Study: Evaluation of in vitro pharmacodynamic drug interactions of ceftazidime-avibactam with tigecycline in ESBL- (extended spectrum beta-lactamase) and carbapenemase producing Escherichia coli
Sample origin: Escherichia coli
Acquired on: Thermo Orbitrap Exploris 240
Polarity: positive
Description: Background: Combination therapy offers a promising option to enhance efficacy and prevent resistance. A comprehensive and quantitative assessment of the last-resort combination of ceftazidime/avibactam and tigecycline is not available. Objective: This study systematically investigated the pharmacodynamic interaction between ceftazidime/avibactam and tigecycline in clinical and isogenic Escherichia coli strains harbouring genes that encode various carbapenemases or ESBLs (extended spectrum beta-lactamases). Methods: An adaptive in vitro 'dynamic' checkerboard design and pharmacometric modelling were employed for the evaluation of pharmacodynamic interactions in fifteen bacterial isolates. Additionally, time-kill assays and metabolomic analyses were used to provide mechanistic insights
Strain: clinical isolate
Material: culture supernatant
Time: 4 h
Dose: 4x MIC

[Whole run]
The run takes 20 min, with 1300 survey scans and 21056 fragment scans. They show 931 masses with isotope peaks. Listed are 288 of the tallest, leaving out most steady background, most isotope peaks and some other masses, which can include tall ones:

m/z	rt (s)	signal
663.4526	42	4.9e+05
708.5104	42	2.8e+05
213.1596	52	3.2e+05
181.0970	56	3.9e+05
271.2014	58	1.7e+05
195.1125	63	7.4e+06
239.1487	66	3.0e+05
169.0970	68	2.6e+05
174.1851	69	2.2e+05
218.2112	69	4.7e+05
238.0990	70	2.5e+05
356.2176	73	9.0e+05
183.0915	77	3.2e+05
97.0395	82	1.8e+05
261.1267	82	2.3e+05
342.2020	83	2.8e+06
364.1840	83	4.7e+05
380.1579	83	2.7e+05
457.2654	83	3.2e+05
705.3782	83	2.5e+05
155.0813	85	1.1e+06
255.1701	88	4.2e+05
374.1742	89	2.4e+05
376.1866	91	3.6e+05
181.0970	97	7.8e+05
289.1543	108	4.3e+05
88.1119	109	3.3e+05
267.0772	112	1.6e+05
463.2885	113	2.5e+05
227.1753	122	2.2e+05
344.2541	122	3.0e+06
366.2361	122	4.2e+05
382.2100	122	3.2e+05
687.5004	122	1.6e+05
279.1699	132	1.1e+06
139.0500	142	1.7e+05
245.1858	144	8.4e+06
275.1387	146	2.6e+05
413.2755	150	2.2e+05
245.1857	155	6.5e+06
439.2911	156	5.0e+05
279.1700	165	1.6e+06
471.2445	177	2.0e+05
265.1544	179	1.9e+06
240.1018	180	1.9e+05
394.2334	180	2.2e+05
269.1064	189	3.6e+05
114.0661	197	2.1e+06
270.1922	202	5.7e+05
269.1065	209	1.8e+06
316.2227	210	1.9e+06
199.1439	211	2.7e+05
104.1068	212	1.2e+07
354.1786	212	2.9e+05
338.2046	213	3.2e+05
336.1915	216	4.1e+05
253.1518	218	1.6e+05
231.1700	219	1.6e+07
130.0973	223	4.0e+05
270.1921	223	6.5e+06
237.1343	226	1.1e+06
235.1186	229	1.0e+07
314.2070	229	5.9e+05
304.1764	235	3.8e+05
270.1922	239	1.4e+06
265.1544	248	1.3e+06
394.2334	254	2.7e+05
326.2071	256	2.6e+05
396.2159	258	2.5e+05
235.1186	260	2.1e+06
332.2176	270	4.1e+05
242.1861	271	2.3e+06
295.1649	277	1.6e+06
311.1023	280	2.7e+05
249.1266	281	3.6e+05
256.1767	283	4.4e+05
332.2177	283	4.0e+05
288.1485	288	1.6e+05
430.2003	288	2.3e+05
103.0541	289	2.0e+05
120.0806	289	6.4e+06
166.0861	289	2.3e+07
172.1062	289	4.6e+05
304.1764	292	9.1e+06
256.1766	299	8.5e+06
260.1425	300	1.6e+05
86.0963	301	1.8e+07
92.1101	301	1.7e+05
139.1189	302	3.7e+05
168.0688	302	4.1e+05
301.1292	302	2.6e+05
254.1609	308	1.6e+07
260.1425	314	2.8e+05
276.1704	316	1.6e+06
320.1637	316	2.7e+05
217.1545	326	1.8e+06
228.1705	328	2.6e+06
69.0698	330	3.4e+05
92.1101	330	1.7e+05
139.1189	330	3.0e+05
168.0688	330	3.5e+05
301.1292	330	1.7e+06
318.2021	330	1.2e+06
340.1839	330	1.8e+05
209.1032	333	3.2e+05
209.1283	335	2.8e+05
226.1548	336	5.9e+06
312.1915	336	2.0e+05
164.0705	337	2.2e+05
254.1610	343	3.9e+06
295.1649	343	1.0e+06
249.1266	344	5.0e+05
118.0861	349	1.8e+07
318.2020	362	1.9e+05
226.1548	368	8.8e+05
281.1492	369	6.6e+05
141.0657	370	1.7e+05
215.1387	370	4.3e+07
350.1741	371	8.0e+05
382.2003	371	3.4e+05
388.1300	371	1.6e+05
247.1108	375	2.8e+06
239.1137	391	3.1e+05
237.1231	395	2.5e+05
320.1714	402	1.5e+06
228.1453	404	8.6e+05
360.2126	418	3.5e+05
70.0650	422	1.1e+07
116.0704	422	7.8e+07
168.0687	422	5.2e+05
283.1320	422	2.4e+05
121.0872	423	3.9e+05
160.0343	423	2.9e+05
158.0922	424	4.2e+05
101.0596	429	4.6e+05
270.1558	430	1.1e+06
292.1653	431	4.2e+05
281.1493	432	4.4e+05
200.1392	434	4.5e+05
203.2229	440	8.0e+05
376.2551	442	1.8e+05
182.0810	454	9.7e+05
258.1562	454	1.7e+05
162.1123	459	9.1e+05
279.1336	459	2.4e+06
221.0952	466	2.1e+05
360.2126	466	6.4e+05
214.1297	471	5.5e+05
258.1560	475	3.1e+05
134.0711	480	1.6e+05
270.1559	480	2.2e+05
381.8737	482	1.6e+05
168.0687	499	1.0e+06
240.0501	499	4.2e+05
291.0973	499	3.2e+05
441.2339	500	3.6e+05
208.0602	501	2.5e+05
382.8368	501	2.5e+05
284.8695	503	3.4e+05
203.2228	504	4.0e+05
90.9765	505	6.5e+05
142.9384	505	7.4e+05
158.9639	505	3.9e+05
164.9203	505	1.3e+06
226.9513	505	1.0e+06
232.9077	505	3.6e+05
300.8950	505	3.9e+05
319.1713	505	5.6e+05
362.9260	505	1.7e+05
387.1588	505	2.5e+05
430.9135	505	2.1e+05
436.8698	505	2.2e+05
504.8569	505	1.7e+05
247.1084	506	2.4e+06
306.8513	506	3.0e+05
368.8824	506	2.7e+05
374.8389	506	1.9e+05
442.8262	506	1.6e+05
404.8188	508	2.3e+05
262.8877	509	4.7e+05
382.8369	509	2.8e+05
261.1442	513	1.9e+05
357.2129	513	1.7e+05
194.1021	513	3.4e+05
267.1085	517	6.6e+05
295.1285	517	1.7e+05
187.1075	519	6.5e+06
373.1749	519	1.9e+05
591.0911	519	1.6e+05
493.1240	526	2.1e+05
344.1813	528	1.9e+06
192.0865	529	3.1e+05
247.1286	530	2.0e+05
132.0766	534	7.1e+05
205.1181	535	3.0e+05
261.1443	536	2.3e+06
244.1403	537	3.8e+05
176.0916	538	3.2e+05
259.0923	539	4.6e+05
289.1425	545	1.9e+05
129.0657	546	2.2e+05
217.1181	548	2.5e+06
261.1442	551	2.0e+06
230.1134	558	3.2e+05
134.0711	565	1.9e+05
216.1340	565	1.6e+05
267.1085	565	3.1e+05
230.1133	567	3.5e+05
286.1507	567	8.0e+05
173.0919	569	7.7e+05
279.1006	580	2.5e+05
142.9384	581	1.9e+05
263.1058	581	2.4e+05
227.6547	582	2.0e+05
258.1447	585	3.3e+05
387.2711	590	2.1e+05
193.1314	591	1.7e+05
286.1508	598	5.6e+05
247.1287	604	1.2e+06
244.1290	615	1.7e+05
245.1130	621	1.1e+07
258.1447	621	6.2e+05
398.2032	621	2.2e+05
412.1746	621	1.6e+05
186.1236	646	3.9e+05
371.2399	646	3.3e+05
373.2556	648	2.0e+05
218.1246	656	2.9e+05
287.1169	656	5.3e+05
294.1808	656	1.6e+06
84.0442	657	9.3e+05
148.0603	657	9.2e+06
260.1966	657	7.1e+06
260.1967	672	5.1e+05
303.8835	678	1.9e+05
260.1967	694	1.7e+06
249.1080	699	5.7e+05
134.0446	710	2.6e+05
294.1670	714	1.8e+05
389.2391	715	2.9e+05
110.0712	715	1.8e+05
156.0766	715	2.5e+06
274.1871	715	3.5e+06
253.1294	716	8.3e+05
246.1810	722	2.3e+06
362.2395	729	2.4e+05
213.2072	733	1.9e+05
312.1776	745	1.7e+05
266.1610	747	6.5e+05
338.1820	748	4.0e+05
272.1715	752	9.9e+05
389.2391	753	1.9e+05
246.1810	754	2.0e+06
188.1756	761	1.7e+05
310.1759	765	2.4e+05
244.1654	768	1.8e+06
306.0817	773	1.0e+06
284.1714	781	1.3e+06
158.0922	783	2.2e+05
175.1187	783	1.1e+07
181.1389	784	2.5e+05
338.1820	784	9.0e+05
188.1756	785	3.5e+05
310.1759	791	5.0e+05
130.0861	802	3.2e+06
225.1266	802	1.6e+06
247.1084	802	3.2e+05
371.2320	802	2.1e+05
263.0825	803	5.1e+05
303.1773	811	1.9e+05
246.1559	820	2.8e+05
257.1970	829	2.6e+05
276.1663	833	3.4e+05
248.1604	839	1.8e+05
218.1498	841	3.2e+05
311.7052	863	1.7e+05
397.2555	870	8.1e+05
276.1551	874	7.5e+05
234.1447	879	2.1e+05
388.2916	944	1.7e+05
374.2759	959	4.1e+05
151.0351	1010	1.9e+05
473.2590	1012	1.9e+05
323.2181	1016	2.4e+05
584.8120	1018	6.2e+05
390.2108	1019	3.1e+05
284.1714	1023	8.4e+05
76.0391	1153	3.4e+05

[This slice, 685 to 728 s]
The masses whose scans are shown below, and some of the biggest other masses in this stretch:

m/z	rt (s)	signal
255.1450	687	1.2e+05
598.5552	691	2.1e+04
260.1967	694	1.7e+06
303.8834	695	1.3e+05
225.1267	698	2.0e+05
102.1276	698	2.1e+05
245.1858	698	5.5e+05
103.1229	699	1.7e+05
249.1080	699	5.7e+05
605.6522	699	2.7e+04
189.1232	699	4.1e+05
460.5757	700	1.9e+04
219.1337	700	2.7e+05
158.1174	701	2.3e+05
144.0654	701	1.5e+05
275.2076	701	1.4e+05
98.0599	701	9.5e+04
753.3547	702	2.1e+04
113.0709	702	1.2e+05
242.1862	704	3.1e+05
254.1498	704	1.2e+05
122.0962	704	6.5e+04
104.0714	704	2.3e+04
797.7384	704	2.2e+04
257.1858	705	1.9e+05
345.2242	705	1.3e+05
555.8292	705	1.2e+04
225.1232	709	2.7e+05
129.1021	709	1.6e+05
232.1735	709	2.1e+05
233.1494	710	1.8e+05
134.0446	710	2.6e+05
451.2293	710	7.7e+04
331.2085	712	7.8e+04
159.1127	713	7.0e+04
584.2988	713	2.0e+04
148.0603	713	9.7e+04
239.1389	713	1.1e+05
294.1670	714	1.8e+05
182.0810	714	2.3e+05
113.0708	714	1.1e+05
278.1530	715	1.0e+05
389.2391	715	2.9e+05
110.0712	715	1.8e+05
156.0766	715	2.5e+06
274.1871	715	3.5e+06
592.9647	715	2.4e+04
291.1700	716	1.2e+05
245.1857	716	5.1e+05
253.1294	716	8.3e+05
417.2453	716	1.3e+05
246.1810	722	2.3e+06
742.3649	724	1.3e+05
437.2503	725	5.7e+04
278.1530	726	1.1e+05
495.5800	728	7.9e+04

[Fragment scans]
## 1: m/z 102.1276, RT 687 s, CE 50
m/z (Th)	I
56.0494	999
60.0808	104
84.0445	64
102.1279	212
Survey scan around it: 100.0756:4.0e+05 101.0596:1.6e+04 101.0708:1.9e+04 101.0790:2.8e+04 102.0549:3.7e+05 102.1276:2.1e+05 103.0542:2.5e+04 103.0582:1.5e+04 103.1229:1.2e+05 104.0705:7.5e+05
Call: C6H16N+; most likely C6H15N as [M+H]+. No structure assigned. The spectrum may be mixed.

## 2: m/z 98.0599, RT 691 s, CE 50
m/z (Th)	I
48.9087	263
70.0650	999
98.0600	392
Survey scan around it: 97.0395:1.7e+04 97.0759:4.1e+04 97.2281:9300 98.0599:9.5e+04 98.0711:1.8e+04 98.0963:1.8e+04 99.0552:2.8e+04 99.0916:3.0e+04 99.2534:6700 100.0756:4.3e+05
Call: The ion is C5H8NO+. A better scan would help confirm this. (p = 0.96).
Peak formulas, by exact mass:
  98.0600 = C5H8NO+ precursor
  70.0650 = C4H8N+ (CO lost)
Structure candidates for C5H7NO [M+H]+, most likely first:
  1-(2,3-dihydroazet-4-yl)ethanone, CC(=O)C1=NCC1, p=0.08
  3-(methylamino)buta-1,2-dien-1-one, CNC(C)=C=C=O, p=0.04
  something else, p=0.88

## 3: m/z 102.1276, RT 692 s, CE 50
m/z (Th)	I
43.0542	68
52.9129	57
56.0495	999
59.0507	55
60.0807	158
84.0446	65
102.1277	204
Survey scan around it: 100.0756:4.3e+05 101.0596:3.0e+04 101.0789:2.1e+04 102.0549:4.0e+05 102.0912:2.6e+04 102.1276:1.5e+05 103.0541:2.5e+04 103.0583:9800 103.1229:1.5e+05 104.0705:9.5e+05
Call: C6H16N+; most likely C6H15N as [M+H]+. No structure assigned. The spectrum may be mixed.

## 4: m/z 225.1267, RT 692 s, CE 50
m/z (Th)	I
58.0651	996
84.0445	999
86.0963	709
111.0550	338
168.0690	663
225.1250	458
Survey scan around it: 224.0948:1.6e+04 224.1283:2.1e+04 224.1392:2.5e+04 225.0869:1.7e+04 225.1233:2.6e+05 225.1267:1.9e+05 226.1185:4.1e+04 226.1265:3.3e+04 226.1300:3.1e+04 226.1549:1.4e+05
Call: The ion is C8H21N2O3S+. (p = 0.98) Class: Organic sulfonic acids and derivatives. A better scan would help confirm this. The spectrum may be mixed.
Peak formulas, by exact mass:
  225.1250 = C8H21N2O3S+ precursor
  168.0690 = C5H14NO3S+ (C3H7N lost)
  111.0550 = C5H7N2O+
  86.0963 = C5H12N+ (C3H9NO3S lost)
  84.0445 = C4H6NO+
  58.0651 = C3H8N+ (C5H13NO3S lost)

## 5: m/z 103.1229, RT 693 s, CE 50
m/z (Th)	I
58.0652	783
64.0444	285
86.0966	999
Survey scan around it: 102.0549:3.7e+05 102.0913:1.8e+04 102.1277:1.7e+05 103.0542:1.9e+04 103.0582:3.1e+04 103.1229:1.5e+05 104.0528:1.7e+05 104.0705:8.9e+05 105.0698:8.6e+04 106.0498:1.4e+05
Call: C5H15N2+; most likely C5H14N2 as [M+H]+. No structure assigned. (p = 0.96). Class: Organonitrogen compounds.
Peak formulas, by exact mass:
  86.0966 = C5H12N+ (NH3 lost)
  58.0652 = C3H8N+ (C2H7N lost)
Structure candidates for C5H14N2 [M+H]+, most likely first:
  Dimethylaminopropylamine, CN(C)CCCN, p=0.25
  N-Isopropylethylenediamine, CC(C)NCCN, p=0.10
  2-N'-ethylpropane-2,2-diamine, CCNC(C)(C)N, p=0.07
  something else, p=0.58

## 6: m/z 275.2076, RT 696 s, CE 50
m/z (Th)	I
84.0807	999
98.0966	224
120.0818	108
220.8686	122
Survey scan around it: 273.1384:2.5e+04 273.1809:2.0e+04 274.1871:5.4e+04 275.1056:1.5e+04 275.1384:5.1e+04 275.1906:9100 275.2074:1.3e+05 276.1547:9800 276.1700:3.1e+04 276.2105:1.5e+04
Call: Tentative composition C12H27N4O3+. (p = 0.88).
Peak formulas, by exact mass:
  98.0966 = C6H12N+ (C6H15N3O3 lost)
  84.0807 = C5H10N+ (C7H17N3O3 lost)

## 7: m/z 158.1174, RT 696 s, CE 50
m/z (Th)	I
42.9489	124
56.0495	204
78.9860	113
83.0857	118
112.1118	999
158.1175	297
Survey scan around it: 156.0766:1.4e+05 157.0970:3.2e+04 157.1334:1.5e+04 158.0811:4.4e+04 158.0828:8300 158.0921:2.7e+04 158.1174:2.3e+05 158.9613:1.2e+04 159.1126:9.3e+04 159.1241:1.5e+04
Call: C8H16NO2+; most likely C8H15NO2 as [M+H]+. No structure assigned. (p = 0.80). Class: Carboxylic acids and derivatives.
Peak formulas, by exact mass:
  158.1175 = C8H16NO2+ precursor
  112.1118 = C7H14N+ (CH2O2 lost)
  83.0857 = C6H11+ (C2H5NO2 lost)
  56.0495 = C3H6N+ (C5H10O2 lost)

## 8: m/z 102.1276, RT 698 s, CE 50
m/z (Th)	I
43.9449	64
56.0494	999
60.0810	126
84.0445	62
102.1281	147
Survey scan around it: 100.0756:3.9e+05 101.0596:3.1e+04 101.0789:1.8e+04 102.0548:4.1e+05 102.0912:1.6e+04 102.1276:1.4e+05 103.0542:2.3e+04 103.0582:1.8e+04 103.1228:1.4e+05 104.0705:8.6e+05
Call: C6H16N+; most likely C6H15N as [M+H]+. No structure assigned. The spectrum may be mixed.

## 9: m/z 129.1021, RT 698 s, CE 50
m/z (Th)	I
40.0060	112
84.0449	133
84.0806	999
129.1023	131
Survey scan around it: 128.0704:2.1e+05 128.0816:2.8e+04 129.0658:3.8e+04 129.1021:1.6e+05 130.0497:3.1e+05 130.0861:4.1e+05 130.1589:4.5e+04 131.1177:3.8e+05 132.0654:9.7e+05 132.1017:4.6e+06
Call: C6H13N2O+; most likely C6H12N2O as [M+H]+. No structure assigned. (p = 0.85). Class: Carboxylic acids and derivatives.
Peak formulas, by exact mass:
  129.1023 = C6H13N2O+ precursor
  84.0806 = C5H10N+ (CH3NO lost)
  84.0449 = C4H6NO+ (C2H7N lost)
Structure candidates for C6H12N2O [M+H]+, most likely first:
  NC1CCCCNC1=O, p=0.25
  something else, p=0.75

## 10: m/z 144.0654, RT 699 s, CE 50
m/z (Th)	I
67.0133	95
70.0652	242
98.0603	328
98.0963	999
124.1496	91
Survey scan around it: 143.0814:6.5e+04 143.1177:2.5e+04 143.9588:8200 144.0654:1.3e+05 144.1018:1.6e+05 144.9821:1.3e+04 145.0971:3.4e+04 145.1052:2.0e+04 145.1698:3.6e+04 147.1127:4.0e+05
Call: C6H10NO3+; most likely C6H9NO3 as [M+H]+. No structure assigned. Some main peaks are unassigned, so the spectrum may be mixed. The spectrum may be mixed.

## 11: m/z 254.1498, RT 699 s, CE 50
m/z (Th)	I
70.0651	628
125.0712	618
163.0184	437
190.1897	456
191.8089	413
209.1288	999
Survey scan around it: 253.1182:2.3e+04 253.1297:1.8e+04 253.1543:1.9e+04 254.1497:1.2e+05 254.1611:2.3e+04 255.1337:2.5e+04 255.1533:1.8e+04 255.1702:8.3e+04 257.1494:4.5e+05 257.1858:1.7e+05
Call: The ion is C12H20N3O3+. (p = 0.90). Class: Carboxylic acids and derivatives. A better scan would help confirm this.
Peak formulas, by exact mass:
  209.1288 = C11H17N2O2+ (CH3NO lost)
  125.0712 = C6H9N2O+ (C6H11NO2 lost)
  70.0651 = C4H8N+ (C8H12N2O3 lost)

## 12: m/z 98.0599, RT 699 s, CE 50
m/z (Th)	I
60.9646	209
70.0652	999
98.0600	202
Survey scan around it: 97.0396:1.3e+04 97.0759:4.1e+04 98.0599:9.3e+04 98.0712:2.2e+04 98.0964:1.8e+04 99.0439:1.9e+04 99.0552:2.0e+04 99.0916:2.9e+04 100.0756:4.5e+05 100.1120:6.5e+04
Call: The ion is C5H8NO+. A better scan would help confirm this. (p = 0.98).
Peak formulas, by exact mass:
  98.0600 = C5H8NO+ precursor
  70.0652 = C4H8N+ (CO lost)
Structure candidates for C5H9NO2 [M+H-H2O]+, most likely first:
  Proline, O=C(O)C1CCCN1, p=0.23
  something else, p=0.77

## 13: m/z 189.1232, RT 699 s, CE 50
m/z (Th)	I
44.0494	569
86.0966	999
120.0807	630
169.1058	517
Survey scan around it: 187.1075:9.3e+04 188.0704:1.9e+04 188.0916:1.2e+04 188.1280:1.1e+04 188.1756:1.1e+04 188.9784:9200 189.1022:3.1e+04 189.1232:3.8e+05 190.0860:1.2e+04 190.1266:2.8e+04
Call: C8H17N2O3+; most likely C8H16N2O3 as [M+H]+. No structure assigned. (p = 0.88). Class: Carboxylic acids and derivatives.
Peak formulas, by exact mass:
  86.0966 = C5H12N+ (C3H5NO3 lost)
  44.0494 = C2H6N+ (C6H11NO3 lost)
Structure candidates for C8H16N2O3 [M+H]+, most likely first:
  Gly-Ile, CCC(C)C(NC(=O)CN)C(=O)O, p=0.18
  something else, p=0.82

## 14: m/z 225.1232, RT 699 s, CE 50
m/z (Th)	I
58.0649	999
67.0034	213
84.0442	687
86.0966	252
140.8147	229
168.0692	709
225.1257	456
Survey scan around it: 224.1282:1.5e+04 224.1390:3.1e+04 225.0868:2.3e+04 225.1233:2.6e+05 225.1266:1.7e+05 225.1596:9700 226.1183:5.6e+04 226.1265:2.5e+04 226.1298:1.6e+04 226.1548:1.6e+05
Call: The ion is C11H17N2O3+. A better scan would help confirm this. (p = 0.97).
Peak formulas, by exact mass:
  225.1257 = C11H17N2O3+ precursor
  86.0966 = C5H12N+ (C6H5NO3 lost)
  84.0442 = C4H6NO+ (C7H11NO2 lost)
  58.0649 = C3H8N+ (C8H9NO3 lost)

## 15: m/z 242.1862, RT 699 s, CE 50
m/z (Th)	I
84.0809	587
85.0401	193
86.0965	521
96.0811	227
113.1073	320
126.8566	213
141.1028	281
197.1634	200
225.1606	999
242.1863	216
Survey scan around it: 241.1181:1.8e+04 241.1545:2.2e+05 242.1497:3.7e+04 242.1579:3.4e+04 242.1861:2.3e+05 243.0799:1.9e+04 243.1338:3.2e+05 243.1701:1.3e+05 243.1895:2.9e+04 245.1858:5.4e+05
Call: C12H24N3O2+; most likely C12H23N3O2 as [M+H]+. No structure assigned. (p = 0.72).
Peak formulas, by exact mass:
  242.1863 = C12H24N3O2+ precursor
  225.1606 = C12H21N2O2+ (NH3 lost)
  141.1028 = C7H13N2O+ (C5H11NO lost)
  113.1073 = C6H13N2+ (C6H11NO2 lost)
  96.0811 = C6H10N+ (C6H14N2O2 lost)
  86.0965 = C5H12N+ (C7H12N2O2 lost)
  85.0401 = C3H5N2O+ (C9H19NO lost)
  84.0809 = C5H10N+ (C7H14N2O2 lost)
Structure candidates for C12H23N3O2 [M+H]+, most likely first:
  3-(4-aminobutyl)-6-(2-methylpropyl)piperazine-2,5-dione, CC(C)CC1NC(=O)C(CCCCN)NC1=O, p=0.34
  3-(4-aminobutyl)-6-[(2S)-butan-2-yl]piperazine-2,5-dione, CCC(C)C1NC(=O)C(CCCCN)NC1=O (in silico), p=0.12
  something else, p=0.54

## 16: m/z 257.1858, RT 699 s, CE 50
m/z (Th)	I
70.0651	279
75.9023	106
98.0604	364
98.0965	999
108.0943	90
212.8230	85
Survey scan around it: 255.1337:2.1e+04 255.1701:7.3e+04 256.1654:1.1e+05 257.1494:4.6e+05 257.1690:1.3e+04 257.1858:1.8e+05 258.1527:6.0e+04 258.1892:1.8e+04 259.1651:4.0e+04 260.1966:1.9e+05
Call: Tentative composition C13H25N2O3+. (p = 0.83) The spectrum may be mixed.
Peak formulas, by exact mass:
  98.0965 = C6H12N+ (C7H13NO3 lost)
  98.0604 = C5H8NO+ (C8H17NO2 lost)
  70.0651 = C4H8N+ (C9H17NO3 lost)

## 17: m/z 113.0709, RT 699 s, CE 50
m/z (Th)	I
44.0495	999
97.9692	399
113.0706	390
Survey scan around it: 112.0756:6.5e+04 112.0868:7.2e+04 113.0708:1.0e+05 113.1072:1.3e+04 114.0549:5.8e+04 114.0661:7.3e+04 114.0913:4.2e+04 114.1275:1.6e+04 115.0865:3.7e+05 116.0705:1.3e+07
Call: The ion is C5H9N2O+. A better scan would help confirm this. (p = 0.91).
Peak formulas, by exact mass:
  113.0706 = C5H9N2O+ precursor
  44.0495 = C2H6N+ (C3H3NO lost)

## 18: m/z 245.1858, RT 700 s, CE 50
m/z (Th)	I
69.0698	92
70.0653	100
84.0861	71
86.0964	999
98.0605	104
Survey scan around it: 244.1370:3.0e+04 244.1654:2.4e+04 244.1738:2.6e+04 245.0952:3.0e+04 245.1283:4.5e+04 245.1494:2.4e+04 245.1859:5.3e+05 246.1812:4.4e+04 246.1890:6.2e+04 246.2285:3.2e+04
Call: [M+H]+ of C12H24N2O3; a weak lead is H-Leu-Ile-OH, CCC(C)C(NC(=O)C(N)CC(C)C)C(=O)O or something close to it. (p = 0.57).
Peak formulas, by exact mass:
  98.0605 = C5H8NO+ (C7H17NO2 lost)
  86.0964 = C5H12N+ (C7H13NO3 lost)
  70.0653 = C4H8N+ (C8H17NO3 lost)
  69.0698 = C5H9+ (C7H16N2O3 lost)

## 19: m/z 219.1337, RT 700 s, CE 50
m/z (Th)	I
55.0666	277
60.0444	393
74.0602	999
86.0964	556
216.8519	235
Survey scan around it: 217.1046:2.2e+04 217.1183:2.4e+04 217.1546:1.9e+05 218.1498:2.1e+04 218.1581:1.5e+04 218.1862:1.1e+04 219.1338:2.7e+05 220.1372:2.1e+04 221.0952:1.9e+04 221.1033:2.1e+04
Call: C9H19N2O4+; most likely C9H18N2O4 as [M+H]+. No structure assigned. (p = 0.80). Class: Carboxylic acids and derivatives.
Peak formulas, by exact mass:
  86.0964 = C5H12N+ (C4H7NO4 lost)
  74.0602 = C3H8NO+ (C6H11NO3 lost)
  60.0444 = C2H6NO+ (C7H13NO3 lost)

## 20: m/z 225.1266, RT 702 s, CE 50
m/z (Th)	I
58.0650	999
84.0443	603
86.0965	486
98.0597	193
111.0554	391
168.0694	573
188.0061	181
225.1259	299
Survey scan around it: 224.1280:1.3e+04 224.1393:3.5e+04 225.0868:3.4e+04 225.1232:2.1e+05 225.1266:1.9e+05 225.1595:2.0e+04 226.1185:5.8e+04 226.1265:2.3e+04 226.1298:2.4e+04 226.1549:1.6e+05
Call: The ion is C8H21N2O3S+. (p = 1.00). Class: Organic sulfonic acids and derivatives.
Peak formulas, by exact mass:
  225.1259 = C8H21N2O3S+ precursor
  168.0694 = C5H14NO3S+ (C3H7N lost)
  111.0554 = C5H7N2O+
  98.0597 = C5H8NO+
  86.0965 = C5H12N+ (C3H9NO3S lost)
  84.0443 = C4H6NO+
  58.0650 = C3H8N+ (C5H13NO3S lost)

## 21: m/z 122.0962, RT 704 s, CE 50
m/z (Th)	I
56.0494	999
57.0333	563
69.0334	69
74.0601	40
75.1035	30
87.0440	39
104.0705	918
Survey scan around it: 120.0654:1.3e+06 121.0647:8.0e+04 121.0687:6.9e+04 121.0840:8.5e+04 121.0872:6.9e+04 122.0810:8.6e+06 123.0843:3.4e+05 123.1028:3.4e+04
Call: The ion is C8H12N+. The spectrum may be mixed.

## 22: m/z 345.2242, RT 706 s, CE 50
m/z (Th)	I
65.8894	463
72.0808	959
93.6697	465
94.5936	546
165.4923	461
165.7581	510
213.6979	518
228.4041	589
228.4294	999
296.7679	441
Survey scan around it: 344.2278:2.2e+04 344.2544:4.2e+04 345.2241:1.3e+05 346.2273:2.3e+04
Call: The ion is C14H29N6O4+. A better scan would help confirm this. Some main peaks are unassigned, so the spectrum may be mixed.

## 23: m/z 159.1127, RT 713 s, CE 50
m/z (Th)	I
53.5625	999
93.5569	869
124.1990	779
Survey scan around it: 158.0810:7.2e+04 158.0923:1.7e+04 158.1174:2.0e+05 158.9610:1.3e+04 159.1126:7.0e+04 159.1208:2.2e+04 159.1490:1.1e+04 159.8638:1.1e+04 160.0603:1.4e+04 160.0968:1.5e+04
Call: The ion is C7H15N2O2+. This ion alone may not settle the call. Some main peaks are unassigned, so the spectrum may be mixed.

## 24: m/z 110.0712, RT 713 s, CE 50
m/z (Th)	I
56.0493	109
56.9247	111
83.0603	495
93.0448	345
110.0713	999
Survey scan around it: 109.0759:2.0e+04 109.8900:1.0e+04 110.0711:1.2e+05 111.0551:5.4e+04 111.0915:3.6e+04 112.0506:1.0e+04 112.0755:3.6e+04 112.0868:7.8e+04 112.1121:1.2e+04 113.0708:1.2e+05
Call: The ion is C5H8N3+. May be an in-source fragment. (p = 1.00).
Peak formulas, by exact mass:
  110.0713 = C5H8N3+ precursor
  93.0448 = C5H5N2+ (NH3 lost)
  83.0603 = C4H7N2+ (HCN lost)
  56.0493 = C3H6N+ (C2H2N2 lost)

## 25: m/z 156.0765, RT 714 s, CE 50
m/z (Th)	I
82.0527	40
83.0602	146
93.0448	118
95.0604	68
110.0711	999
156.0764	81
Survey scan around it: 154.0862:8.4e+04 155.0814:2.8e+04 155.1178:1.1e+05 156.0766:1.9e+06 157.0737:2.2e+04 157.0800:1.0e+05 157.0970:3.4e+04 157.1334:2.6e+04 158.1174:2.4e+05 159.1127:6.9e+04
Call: C6H9N3O2, seen as [M+H]+. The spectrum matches histidine, NC(Cc1cnc[nH]1)C(=O)O (MSI level 2). (Organic acids and derivatives / Carboxylic acids and derivatives).
Peak formulas, by exact mass:
  156.0764 = C6H10N3O2+ precursor
  110.0711 = C5H8N3+ histidine immonium
  95.0604 = C5H7N2+ (CH3NO2 lost)
  93.0448 = C5H5N2+ (CH5NO2 lost)
  83.0602 = C4H7N2+ from *Cc1cnc[nH]1

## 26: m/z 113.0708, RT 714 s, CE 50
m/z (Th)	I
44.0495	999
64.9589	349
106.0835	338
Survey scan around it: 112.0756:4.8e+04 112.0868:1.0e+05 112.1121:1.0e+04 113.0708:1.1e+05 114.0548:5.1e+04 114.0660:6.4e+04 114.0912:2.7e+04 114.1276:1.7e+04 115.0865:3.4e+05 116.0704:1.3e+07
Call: The ion is C5H9N2O+. (p = 0.96).
Peak formulas, by exact mass:
  44.0495 = C2H6N+ (C3H3NO lost)

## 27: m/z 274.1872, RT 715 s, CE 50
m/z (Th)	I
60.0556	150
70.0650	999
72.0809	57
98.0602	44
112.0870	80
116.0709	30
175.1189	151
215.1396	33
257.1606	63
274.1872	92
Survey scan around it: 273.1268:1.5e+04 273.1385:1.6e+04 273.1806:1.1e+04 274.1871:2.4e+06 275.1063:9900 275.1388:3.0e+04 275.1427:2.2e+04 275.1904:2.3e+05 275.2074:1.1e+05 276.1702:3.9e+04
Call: C11H24N5O3+; most likely C11H23N5O3 as [M+H]+. No structure assigned. (p = 1.00). Class: Carboxylic acids and derivatives.
Peak formulas, by exact mass:
  274.1872 = C11H24N5O3+ precursor
  257.1606 = C11H21N4O3+ (NH3 lost)
  175.1189 = C6H15N4O2+ (C5H9NO lost)
  112.0870 = C5H10N3+ (C6H14N2O3 lost)
  98.0602 = C5H8NO+ (C6H16N4O2 lost)
  72.0809 = C4H10N+
  70.0650 = C4H8N+
Structure candidates for C11H23N5O3 [M+H]+, most likely first:
  Arg-Val, CC(C)C(NC(=O)C(N)CCCNC(=N)N)C(=O)O, p=0.16
  something else, p=0.84

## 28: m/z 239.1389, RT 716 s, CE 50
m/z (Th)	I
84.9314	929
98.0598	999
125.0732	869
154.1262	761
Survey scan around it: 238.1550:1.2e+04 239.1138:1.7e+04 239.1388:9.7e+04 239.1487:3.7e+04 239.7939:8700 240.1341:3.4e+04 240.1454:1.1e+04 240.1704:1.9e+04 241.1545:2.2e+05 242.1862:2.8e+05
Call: Tentative composition C12H19N2O3+. A better scan would help confirm this. Some main peaks are unassigned, so the spectrum may be mixed.

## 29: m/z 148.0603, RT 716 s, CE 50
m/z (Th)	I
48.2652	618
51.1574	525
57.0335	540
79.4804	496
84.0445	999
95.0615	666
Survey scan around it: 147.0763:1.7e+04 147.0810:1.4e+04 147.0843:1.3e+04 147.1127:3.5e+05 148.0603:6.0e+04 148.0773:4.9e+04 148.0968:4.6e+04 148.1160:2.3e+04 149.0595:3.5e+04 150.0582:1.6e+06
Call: C5H10NO4+; most likely C5H9NO4 as [M+H]+. No structure assigned. Some main peaks are unassigned, so the spectrum may be mixed. The spectrum may be mixed.

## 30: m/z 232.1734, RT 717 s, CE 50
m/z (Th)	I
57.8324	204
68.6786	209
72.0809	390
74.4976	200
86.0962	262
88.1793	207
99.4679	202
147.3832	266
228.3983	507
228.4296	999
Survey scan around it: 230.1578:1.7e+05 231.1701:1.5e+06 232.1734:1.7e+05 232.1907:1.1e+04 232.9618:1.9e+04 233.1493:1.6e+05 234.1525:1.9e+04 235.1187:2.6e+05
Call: The ion is C11H23N2O3+. What was isolated is the M+1 isotope of that ion.

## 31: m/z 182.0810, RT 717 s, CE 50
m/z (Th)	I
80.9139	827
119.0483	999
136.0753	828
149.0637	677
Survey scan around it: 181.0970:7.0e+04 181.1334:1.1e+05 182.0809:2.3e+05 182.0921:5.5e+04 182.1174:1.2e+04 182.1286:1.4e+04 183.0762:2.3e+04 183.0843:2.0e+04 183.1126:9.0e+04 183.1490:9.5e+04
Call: C9H12NO3+; most likely C9H11NO3 as [M+H]+. No structure assigned. (p = 0.78).
Peak formulas, by exact mass:
  136.0753 = C8H10NO+ (CH2O2 lost)
  119.0483 = C8H7O+ (CH5NO2 lost)
Structure candidates for C9H11NO3 [M+H]+, most likely first:
  o-Tyrosine, NC(Cc1ccccc1O)C(=O)O, p=0.26
  3-Hydroxyphenylalanine, NC(Cc1cccc(O)c1)C(=O)O, p=0.06
  Tyrosine, NC(Cc1ccc(O)cc1)C(=O)O, p=0.03
  something else, p=0.65

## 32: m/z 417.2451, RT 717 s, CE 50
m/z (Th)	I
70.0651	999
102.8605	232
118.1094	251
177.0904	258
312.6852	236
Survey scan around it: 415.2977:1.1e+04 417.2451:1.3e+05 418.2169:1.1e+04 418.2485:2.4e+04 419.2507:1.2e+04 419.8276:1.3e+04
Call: [M+H]+ of C17H32N6O6; a weak lead is Arg-Glu-Ile, CCC(C)C(NC(=O)C(CCC(=O)O)NC(=O)C(N)CCCN=C(N)N)C(=O)O or something close to it. A better scan would help confirm this. (p = 0.52).
Peak formulas, by exact mass:
  177.0904 = C11H13O2+
  70.0651 = C4H8N+
Structure candidates for C17H32N6O6 [M+H]+, most likely first:
  Arg-Glu-Ile, CCC(C)C(NC(=O)C(CCC(=O)O)NC(=O)C(N)CCCN=C(N)N)C(=O)O, p=0.16
  Arg-Glu-Leu, CC(C)CC(NC(=O)C(CCC(=O)O)NC(=O)C(N)CCCN=C(N)N)C(=O)O, p=0.09
  something else, p=0.75

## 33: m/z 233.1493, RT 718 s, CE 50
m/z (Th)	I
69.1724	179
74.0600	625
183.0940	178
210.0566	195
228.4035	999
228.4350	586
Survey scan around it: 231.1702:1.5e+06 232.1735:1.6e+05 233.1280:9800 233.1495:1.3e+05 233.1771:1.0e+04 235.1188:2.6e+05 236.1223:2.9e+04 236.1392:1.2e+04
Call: The ion is C10H21N2O4+. Some main peaks are unassigned, so the spectrum may be mixed.

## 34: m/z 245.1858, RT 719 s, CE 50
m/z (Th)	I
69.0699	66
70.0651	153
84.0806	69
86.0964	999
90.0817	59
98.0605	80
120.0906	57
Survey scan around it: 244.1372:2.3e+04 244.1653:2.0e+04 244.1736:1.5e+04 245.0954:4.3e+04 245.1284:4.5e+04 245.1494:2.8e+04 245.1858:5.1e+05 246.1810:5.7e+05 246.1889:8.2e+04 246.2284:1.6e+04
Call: [M+H]+ of C12H24N2O3; a weak lead is H-Leu-Ile-OH, CCC(C)C(NC(=O)C(N)CC(C)C)C(=O)O or something close to it. (p = 0.57).
Peak formulas, by exact mass:
  98.0605 = C5H8NO+ (C7H17NO2 lost)
  86.0964 = C5H12N+ (C7H13NO3 lost)
  84.0806 = C5H10N+ (C7H15NO3 lost)
  70.0651 = C4H8N+ (C8H17NO3 lost)
  69.0699 = C5H9+ (C7H16N2O3 lost)

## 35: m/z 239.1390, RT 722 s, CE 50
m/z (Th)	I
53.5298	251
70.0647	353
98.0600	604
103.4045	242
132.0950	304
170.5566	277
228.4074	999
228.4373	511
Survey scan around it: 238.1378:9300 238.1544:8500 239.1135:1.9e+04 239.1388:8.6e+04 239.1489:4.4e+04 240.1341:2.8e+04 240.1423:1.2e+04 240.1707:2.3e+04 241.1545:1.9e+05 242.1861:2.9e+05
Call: Tentative composition C12H19N2O3+. Some main peaks are unassigned, so the spectrum may be mixed.

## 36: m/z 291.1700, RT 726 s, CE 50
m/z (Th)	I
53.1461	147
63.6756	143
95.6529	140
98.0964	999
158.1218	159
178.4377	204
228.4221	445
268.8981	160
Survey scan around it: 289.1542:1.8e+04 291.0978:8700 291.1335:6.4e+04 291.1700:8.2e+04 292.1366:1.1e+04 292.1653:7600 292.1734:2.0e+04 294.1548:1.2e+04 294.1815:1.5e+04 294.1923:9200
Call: C16H23N2O3+; most likely C16H22N2O3 as [M+H]+. No structure assigned. Some main peaks are unassigned, so the spectrum may be mixed.

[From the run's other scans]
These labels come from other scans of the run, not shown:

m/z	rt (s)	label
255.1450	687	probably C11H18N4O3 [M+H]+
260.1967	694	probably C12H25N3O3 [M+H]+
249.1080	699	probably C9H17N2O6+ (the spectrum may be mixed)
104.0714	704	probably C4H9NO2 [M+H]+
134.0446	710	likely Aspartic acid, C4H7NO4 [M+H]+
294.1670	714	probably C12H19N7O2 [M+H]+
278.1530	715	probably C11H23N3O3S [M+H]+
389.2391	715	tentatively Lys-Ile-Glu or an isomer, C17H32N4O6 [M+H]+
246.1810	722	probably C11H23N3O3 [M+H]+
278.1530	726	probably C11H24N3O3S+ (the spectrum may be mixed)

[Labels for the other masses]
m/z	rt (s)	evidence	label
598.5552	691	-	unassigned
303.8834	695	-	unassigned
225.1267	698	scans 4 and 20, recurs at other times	probably C8H21N2O3S+ (the spectrum may be mixed) (perhaps background, or a peak's tail)
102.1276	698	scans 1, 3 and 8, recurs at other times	probably C6H15N [M+H]+ (the spectrum may be mixed) (perhaps background, or a peak's tail)
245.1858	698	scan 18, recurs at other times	tentatively H-Leu-Ile-OH or an isomer, C12H24N2O3 [M+H]+ (perhaps background, or a peak's tail)
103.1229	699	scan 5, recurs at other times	probably C5H14N2 [M+H]+ (perhaps background, or a peak's tail)
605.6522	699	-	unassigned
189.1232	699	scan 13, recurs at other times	probably C8H16N2O3 [M+H]+ (perhaps background, or a peak's tail)
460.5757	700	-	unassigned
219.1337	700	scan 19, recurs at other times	probably C9H18N2O4 [M+H]+ (perhaps background, or a peak's tail)
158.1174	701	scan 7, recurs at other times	probably C8H15NO2 [M+H]+ (perhaps background, or a peak's tail)
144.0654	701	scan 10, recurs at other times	probably C6H9NO3 [M+H]+ (the spectrum may be mixed) (perhaps background, or a peak's tail)
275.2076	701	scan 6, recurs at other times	tentatively C12H27N4O3+ (perhaps background, or a peak's tail)
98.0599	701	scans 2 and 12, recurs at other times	probably C5H8NO+ (perhaps background, or a peak's tail)
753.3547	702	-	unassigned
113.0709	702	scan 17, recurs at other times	probably C5H9N2O+ (perhaps background, or a peak's tail)
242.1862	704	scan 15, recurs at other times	probably C12H23N3O2 [M+H]+ (perhaps background, or a peak's tail)
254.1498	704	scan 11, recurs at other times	probably C12H20N3O3+ (perhaps background, or a peak's tail)
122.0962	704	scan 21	probably C8H12N+ (the spectrum may be mixed)
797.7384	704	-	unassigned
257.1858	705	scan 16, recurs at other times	tentatively C13H25N2O3+ (the spectrum may be mixed) (perhaps background, or a peak's tail)
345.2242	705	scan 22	probably C14H29N6O4+ (the spectrum may be mixed)
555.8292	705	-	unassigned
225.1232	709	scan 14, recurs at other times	probably C11H17N2O3+ (perhaps background, or a peak's tail)
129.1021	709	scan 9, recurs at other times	probably C6H12N2O [M+H]+ (perhaps background, or a peak's tail)
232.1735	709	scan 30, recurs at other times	perhaps an isotope peak of C11H23N2O3+ (perhaps background, or a peak's tail)
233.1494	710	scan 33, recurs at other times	probably C10H21N2O4+ (the spectrum may be mixed) (perhaps background, or a peak's tail)
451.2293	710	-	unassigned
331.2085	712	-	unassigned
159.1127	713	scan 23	probably C7H15N2O2+ (the spectrum may be mixed)
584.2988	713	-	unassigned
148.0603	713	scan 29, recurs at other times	probably C5H9NO4 [M+H]+ (the spectrum may be mixed) (perhaps background, or a peak's tail)
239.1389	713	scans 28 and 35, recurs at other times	tentatively C12H19N2O3+ (the spectrum may be mixed) (perhaps background, or a peak's tail)
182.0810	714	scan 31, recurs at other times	probably C9H11NO3 [M+H]+ (perhaps background, or a peak's tail)
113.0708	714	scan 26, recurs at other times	C5H9N2O+ (perhaps background, or a peak's tail)
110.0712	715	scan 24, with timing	C5H8N3+, probably an in-source fragment of the molecule that gives 156.0766 (putatively histidine)
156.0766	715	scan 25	putatively histidine, C6H9N3O2 [M+H]+
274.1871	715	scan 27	probably C11H23N5O3 [M+H]+
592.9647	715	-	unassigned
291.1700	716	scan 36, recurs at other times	probably C16H22N2O3 [M+H]+ (the spectrum may be mixed) (perhaps background, or a peak's tail)
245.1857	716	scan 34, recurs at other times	tentatively H-Leu-Ile-OH or an isomer, C12H24N2O3 [M+H]+ (perhaps background, or a peak's tail)
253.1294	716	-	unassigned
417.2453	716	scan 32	tentatively Arg-Glu-Ile or an isomer, C17H32N6O6 [M+H]+
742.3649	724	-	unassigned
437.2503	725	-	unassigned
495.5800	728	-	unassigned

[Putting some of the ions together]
- At 715 s, 2 masses probably come from one molecule, putatively histidine (C6H9N3O2): 156.0766 [M+H]+ and 110.0712 fragment.